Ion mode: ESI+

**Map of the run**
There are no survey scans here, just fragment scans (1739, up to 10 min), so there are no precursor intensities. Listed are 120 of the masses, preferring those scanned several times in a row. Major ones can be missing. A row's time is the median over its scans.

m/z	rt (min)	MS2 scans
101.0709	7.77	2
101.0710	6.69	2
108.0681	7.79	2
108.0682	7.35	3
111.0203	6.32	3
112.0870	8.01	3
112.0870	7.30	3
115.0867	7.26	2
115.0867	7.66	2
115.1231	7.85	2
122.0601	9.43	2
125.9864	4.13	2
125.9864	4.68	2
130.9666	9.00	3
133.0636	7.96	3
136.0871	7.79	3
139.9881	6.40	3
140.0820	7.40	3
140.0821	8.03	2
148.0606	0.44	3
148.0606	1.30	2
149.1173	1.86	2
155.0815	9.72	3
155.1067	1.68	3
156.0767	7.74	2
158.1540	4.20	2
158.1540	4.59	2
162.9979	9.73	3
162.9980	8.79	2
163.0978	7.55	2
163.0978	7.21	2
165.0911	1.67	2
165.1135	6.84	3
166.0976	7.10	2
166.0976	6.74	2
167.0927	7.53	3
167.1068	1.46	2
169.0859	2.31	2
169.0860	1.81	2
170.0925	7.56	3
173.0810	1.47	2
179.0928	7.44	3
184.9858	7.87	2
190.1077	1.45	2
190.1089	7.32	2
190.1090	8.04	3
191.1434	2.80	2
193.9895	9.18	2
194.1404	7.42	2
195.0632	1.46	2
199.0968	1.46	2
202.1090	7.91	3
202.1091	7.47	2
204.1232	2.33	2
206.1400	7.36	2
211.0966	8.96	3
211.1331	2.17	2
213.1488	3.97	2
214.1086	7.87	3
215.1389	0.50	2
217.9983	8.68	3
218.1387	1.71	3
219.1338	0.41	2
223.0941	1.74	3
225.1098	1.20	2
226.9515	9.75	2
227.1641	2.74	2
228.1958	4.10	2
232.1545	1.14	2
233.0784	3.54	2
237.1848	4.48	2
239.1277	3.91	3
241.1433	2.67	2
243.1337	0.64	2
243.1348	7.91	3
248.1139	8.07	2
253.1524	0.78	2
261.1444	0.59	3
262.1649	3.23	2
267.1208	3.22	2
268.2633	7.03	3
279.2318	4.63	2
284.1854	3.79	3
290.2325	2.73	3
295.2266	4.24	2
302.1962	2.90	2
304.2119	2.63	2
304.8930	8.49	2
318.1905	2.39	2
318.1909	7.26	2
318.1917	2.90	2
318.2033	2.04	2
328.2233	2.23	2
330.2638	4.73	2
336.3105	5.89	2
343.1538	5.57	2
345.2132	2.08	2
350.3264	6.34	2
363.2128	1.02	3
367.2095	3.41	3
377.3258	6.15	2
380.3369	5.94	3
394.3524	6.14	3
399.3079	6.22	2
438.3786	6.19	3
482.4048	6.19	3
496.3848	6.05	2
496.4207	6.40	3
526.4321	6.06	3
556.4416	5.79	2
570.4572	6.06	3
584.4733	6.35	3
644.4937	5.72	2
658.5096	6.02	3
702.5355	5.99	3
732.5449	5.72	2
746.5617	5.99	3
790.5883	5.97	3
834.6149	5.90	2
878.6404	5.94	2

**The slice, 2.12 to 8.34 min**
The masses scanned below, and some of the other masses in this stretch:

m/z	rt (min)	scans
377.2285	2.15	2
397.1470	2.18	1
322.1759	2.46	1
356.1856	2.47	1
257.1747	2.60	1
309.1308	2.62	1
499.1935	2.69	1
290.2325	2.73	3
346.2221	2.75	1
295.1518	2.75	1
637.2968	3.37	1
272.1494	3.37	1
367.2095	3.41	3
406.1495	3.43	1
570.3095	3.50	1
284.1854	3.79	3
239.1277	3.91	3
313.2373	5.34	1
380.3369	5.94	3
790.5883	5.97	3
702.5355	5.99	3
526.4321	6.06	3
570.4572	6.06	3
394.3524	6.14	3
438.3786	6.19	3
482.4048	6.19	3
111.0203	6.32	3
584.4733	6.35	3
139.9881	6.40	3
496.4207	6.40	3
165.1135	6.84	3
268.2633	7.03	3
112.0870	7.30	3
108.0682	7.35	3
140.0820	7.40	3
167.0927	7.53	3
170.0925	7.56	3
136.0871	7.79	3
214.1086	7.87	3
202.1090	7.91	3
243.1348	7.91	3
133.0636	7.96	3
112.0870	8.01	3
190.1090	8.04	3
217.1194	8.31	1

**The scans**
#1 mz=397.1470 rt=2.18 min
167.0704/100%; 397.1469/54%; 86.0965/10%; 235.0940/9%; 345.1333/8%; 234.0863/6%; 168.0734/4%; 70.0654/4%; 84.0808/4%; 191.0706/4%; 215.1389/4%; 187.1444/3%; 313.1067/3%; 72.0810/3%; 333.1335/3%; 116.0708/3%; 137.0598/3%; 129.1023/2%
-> Likely formula C17H26O9 ([M+Na]+, ion C17H26NaO9+). Confidence 0.96.
Peak formulas, by exact mass: 397.1469 precursor | 235.0940 C11H16NaO4+ | 167.0704 C9H11O3+
Possible structures for C17H26O9 [M+Na]+ (probability): Dihydrosyringin, COc1cc(CCCO)cc(OC)c1OC1OC(CO)C(O)C(O)C1O 0.43 | none of these 0.57

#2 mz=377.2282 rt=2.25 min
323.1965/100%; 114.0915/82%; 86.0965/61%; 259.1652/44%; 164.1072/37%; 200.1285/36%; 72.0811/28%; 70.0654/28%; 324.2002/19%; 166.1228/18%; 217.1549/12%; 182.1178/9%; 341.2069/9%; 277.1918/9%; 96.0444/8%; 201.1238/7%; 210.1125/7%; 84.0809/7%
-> Likely formula C17H32N2O7 ([M+H]+, ion C17H33N2O7+). Confidence 0.86.
Peak formulas, by exact mass: 341.2069 C17H29N2O5+ (2 H2O lost) | 323.1965 C17H27N2O4+ (3 H2O lost) | 277.1918 C16H25N2O2+ | 259.1652 C12H23N2O4+ | 217.1549 C10H21N2O3+ | 201.1238 C9H17N2O3+ | 200.1285 C10H18NO3+ | 182.1178 C10H16NO2+ | 166.1228 C10H16NO+ | 164.1072 C10H14NO+ | 114.0915 C6H12NO+ | 96.0444 C5H6NO+ | 86.0965 C5H12N+ | 84.0809 C5H10N+ | 72.0811 C4H10N+ | 70.0654 C4H8N+

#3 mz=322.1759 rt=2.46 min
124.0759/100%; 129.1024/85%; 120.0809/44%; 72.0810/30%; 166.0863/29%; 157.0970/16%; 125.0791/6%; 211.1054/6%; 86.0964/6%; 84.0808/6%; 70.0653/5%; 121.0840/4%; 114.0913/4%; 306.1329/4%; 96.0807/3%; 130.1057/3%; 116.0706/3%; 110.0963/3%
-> Likely formula C16H23N3O4 ([M+H]+, ion C16H24N3O4+). Confidence 0.98.
Peak formulas, by exact mass: 166.0863 C9H12NO2+ | 157.0970 C7H13N2O2+ | 129.1024 C6H13N2O+ | 124.0759 C7H10NO+ | 120.0809 C8H10N+ | 114.0913 C6H12NO+ | 86.0964 C5H12N+ | 84.0808 C5H10N+ | 72.0810 C4H10N+ | 70.0653 C4H8N+

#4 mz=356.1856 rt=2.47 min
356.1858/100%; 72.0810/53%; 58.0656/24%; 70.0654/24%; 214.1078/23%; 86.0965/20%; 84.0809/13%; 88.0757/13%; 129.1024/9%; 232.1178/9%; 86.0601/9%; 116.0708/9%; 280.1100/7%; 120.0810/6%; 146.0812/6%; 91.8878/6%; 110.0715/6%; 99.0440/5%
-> Ion formula C21H26NO4+; adduct and structure open. Confidence 0.97.
Peak formulas, by exact mass: 356.1858 precursor | 280.1100 C18H16O3+• | 214.1078 C10H16NO4+ | 146.0812 C6H12NO3+ | 120.0810 C8H10N+ | 116.0708 C5H10NO2+ | 99.0440 C5H7O2+ | 88.0757 C4H10NO+ | 86.0965 C5H12N+ | 86.0601 C4H8NO+ | 84.0809 C5H10N+ | 72.0810 C4H10N+ | 70.0654 C4H8N+ | 58.0656 C3H8N+

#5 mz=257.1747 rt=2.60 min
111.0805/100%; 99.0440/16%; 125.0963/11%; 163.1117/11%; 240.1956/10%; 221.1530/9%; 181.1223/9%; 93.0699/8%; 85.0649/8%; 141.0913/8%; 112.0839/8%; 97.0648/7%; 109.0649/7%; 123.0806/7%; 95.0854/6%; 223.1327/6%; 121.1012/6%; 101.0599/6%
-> Ion formula C14H25O4+; adduct and structure open. Confidence 0.99.
Peak formulas, by exact mass: 223.1327 C13H19O3+ | 221.1530 C14H21O2+ (2 H2O lost) | 181.1223 C11H17O2+ (C3H8O2 lost) | 163.1117 C11H15O+ | 141.0913 C8H13O2+ | 125.0963 C8H13O+ | 123.0806 C8H11O+ | 121.1012 C9H13+ | 111.0805 C7H11O+ | 109.0649 C7H9O+ | 101.0599 C5H9O2+ | 99.0440 C5H7O2+ | 97.0648 C6H9O+ | 95.0854 C7H11+ | 93.0699 C7H9+ | 85.0649 C5H9O+

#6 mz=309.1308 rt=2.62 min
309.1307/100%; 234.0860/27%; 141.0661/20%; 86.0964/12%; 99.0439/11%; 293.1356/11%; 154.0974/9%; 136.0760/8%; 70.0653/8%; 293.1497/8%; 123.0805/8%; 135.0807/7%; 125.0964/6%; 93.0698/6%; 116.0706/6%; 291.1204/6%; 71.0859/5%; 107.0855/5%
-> C12H17N6O4+ fits the precursor's mass; [M+H]+ of C12H16N6O4. Structure not assigned.
Peak formulas, by exact mass: 309.1307 precursor | 291.1204 C12H15N6O3+ (H2O lost) | 234.0860 C9H10N6O2+• | 154.0974 C7H12N3O+ | 141.0661 C6H9N2O2+ | 136.0760 C8H10NO+ | 125.0964 C8H13O+ | 123.0805 C8H11O+ | 116.0706 C5H10NO2+ | 107.0855 C8H11+ | 99.0439 C5H7O2+ | 93.0698 C7H9+ | 86.0964 C5H12N+ | 71.0859 C5H11+ | 70.0653 C4H8N+

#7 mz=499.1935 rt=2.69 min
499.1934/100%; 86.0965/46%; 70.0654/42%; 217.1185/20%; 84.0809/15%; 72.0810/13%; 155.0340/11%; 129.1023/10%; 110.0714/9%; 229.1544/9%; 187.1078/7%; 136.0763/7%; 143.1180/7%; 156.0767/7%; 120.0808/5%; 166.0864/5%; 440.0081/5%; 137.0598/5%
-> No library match. Ranked ion formulas (unconfirmed): C23H27N6O7+ 0.20. Small ions: 166.0864 C9H12NO2+, 156.0767 C6H10N3O2+, 155.0340 C7H7O4+, 143.1180 C7H15N2O+, 136.0763 C8H10NO+, 129.1023 C6H13N2O+, 120.0808 C8H10N+, 110.0714 C5H8N3+, 86.0965 C5H12N+, 84.0809 C5H10N+, 72.0810 C4H10N+, 70.0654 C4H8N+. Possible markers: 136.0763 (tyrosine immonium), 110.0714 (histidine immonium), 86.0965 (leucine or isoleucine immonium).

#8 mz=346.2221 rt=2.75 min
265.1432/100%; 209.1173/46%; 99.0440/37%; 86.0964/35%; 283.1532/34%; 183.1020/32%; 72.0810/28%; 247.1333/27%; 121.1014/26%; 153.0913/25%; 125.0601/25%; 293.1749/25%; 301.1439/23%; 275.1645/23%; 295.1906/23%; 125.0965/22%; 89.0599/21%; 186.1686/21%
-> Ion formula C17H32NO6+; adduct and structure open. Confidence 0.93.
Peak formulas, by exact mass: 293.1749 C17H25O4+ (2 H2O + NH3 lost) | 275.1645 C17H23O3+ | 265.1432 C15H21O4+ | 247.1333 C15H19O3+ | 183.1020 C10H15O3+ | 153.0913 C9H13O2+ | 125.0965 C8H13O+ | 125.0601 C7H9O2+ | 121.1014 C9H13+ | 99.0440 C5H7O2+ | 89.0599 C4H9O2+

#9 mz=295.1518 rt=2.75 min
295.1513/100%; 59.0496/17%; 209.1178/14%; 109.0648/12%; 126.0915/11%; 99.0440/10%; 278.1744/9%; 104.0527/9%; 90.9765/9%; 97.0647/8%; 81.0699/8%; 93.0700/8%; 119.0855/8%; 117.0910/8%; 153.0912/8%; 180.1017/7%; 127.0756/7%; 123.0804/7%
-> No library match. No formula scored well. Small ions: 153.0912 C9H13O2+, 127.0756 C7H11O2+, 126.0915 C7H12NO+, 123.0804 C8H11O+, 119.0855 C9H11+, 117.0910 C6H13O2+, 109.0648 C7H9O+, 99.0440 C5H7O2+, 97.0647 C6H9O+, 93.0700 C7H9+, 81.0699 C6H9+, 59.0496 C3H7O+.

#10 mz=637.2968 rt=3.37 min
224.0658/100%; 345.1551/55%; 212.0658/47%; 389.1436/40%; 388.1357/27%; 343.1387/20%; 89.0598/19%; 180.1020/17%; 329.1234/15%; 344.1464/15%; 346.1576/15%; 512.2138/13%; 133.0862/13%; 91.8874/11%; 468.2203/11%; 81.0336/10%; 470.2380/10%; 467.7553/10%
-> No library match. No formula scored well. Small ions: 133.0862 C6H13O3+, 89.0598 C4H9O2+, 81.0336 C5H5O+. Possible markers: 89.0598 (polyethylene glycol unit).

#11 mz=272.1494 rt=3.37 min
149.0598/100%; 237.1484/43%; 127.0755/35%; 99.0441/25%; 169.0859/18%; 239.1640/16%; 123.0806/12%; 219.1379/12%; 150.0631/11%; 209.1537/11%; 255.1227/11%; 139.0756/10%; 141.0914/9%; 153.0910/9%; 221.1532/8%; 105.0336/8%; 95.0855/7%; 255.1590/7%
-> [M+NH4]+ of C13H18O5; best candidate, uncertain: 2-[2-(2-hydroxyethoxy)ethoxy]ethyl benzoate, O=C(OCCOCCOCCO)c1ccccc1. Confidence 0.56. Class: Benzene and substituted derivatives.
Peak formulas, by exact mass: 255.1227 C13H19O5+ (NH3 lost) | 169.0859 C9H13O3+ | 153.0910 C9H13O2+ | 149.0598 C9H9O2+ | 141.0914 C8H13O2+ | 139.0756 C8H11O2+ | 127.0755 C7H11O2+ | 123.0806 C8H11O+ | 105.0336 C7H5O+ | 99.0441 C5H7O2+ | 95.0855 C7H11+
Possible structures for C13H18O5 [M+NH4]+ (probability): 2-[2-(2-hydroxyethoxy)ethoxy]ethyl benzoate, O=C(OCCOCCOCCO)c1ccccc1 0.56 | none of these 0.44

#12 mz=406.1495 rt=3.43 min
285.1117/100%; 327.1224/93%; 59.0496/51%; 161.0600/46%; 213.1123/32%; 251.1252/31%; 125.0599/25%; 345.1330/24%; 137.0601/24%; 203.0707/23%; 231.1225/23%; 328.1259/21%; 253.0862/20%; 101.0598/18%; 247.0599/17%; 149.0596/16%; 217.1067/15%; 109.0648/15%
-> Ion formula probably C20H24NO8+. Confidence 0.84.
Peak formulas, by exact mass: 345.1330 C19H21O6+ (CH3NO2 lost) | 327.1224 C19H19O5+ (CH5NO3 lost) | 285.1117 C17H17O4+ | 253.0862 C16H13O3+ | 247.0599 C13H11O5+ | 231.1225 C11H19O5+ | 217.1067 C10H17O5+ | 213.1123 C11H17O4+ | 203.0707 C12H11O3+ | 161.0600 C10H9O2+ | 149.0596 C9H9O2+ | 137.0601 C8H9O2+ | 125.0599 C7H9O2+ | 109.0648 C7H9O+ | 101.0598 C5H9O2+ | 59.0496 C3H7O+

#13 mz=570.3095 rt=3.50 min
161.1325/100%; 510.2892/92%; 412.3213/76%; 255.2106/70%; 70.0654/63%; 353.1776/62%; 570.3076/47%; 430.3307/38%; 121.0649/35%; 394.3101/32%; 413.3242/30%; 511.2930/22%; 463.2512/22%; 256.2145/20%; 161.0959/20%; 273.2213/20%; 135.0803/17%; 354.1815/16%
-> Likely formula C29H47NO8S ([M+H]+, ion C29H48NO8S+). Confidence 0.91. Class: Steroids and steroid derivatives.
Peak formulas, by exact mass: 570.3076 precursor | 510.2892 C27H44NO6S+ (C2H4O2 lost) | 463.2512 C26H39O5S+ | 430.3307 C27H44NO3+ | 412.3213 C27H42NO2+ | 394.3101 C27H40NO+ | 353.1776 C19H29O4S+ | 273.2213 C19H29O+ | 255.2106 C19H27+ | 161.1325 C12H17+ | 161.0959 C11H13O+ | 135.0803 C9H11O+ | 121.0649 C8H9O+ | 70.0654 C4H8N+

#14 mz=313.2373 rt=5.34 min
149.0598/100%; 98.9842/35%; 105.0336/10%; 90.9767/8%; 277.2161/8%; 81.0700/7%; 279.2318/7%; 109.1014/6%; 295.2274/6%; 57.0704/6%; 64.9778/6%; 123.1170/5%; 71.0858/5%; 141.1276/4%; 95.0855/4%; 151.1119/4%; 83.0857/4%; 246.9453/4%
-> Likely formula C18H32O4 ([M+H]+, ion C18H33O4+). Confidence 0.77.
Peak formulas, by exact mass: 295.2274 C18H31O3+ (H2O lost) | 277.2161 C18H29O2+ (2 H2O lost) | 151.1119 C10H15O+ | 149.0598 C9H9O2+ | 141.1276 C9H17O+ | 123.1170 C9H15+ | 109.1014 C8H13+ | 105.0336 C7H5O+ | 95.0855 C7H11+ | 81.0700 C6H9+ | 71.0858 C5H11+ | 57.0704 C4H9+

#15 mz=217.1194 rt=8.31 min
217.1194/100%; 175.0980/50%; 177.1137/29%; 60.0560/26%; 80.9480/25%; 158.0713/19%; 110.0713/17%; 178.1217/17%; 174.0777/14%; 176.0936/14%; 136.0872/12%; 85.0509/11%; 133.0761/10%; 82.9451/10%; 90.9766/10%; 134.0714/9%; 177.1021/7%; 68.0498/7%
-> Likely formula C10H12N6 ([M+H]+, ion C10H13N6+). Confidence 0.81.
Peak formulas, by exact mass: 217.1194 precursor | 176.0936 C8H10N5+ (C2H3N lost) | 175.0980 C9H11N4+ (CH2N2 lost) | 174.0777 C8H8N5+ (C2H5N lost) | 158.0713 C9H8N3+ (CH5N3 lost) | 136.0872 C7H10N3+ (C3H3N3 lost) | 134.0714 C7H8N3+ (C3H5N3 lost) | 133.0761 C8H9N2+ (C2H4N4 lost) | 110.0713 C5H8N3+ | 68.0498 C4H6N+

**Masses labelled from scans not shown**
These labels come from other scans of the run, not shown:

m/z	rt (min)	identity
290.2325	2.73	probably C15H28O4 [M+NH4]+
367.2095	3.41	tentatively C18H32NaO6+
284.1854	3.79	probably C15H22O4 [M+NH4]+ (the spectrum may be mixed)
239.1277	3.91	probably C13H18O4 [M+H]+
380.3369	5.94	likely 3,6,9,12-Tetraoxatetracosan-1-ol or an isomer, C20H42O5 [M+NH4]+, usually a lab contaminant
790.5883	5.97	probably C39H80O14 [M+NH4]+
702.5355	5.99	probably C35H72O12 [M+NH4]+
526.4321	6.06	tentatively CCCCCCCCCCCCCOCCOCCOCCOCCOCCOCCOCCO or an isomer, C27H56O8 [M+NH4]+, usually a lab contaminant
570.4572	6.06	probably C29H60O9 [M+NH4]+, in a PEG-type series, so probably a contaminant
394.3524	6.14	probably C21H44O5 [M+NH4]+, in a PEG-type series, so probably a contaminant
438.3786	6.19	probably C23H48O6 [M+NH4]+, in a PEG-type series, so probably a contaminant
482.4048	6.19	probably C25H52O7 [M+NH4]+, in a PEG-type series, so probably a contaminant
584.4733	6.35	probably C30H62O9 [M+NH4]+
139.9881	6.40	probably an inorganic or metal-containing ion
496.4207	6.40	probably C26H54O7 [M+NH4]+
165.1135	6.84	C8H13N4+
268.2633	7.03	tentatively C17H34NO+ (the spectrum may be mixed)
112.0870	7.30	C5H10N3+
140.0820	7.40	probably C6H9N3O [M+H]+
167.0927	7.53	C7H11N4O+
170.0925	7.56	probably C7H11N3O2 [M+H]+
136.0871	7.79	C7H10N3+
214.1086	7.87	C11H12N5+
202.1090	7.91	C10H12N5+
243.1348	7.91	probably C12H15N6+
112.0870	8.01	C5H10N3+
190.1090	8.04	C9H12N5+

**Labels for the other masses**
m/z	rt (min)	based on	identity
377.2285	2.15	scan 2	probably C17H32N2O7 [M+H]+
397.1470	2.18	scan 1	probably C17H26O9 [M+Na]+
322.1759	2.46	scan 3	probably C16H23N3O4 [M+H]+
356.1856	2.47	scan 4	C21H26NO4+
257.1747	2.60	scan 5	C14H25O4+
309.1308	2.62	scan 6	probably C12H16N6O4 [M+H]+
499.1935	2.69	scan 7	no label
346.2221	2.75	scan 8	C17H32NO6+
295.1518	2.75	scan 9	no label
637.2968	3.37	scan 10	no label
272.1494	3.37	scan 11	tentatively 2-[2-(2-hydroxyethoxy)ethoxy]ethyl benzoate, C13H18O5 [M+NH4]+, usually a lab contaminant
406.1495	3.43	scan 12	tentatively C20H24NO8+
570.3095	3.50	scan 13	probably C29H47NO8S [M+H]+
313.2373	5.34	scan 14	probably C18H32O4 [M+H]+
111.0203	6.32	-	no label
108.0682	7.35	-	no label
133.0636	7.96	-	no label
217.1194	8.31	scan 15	probably C10H12N6 [M+H]+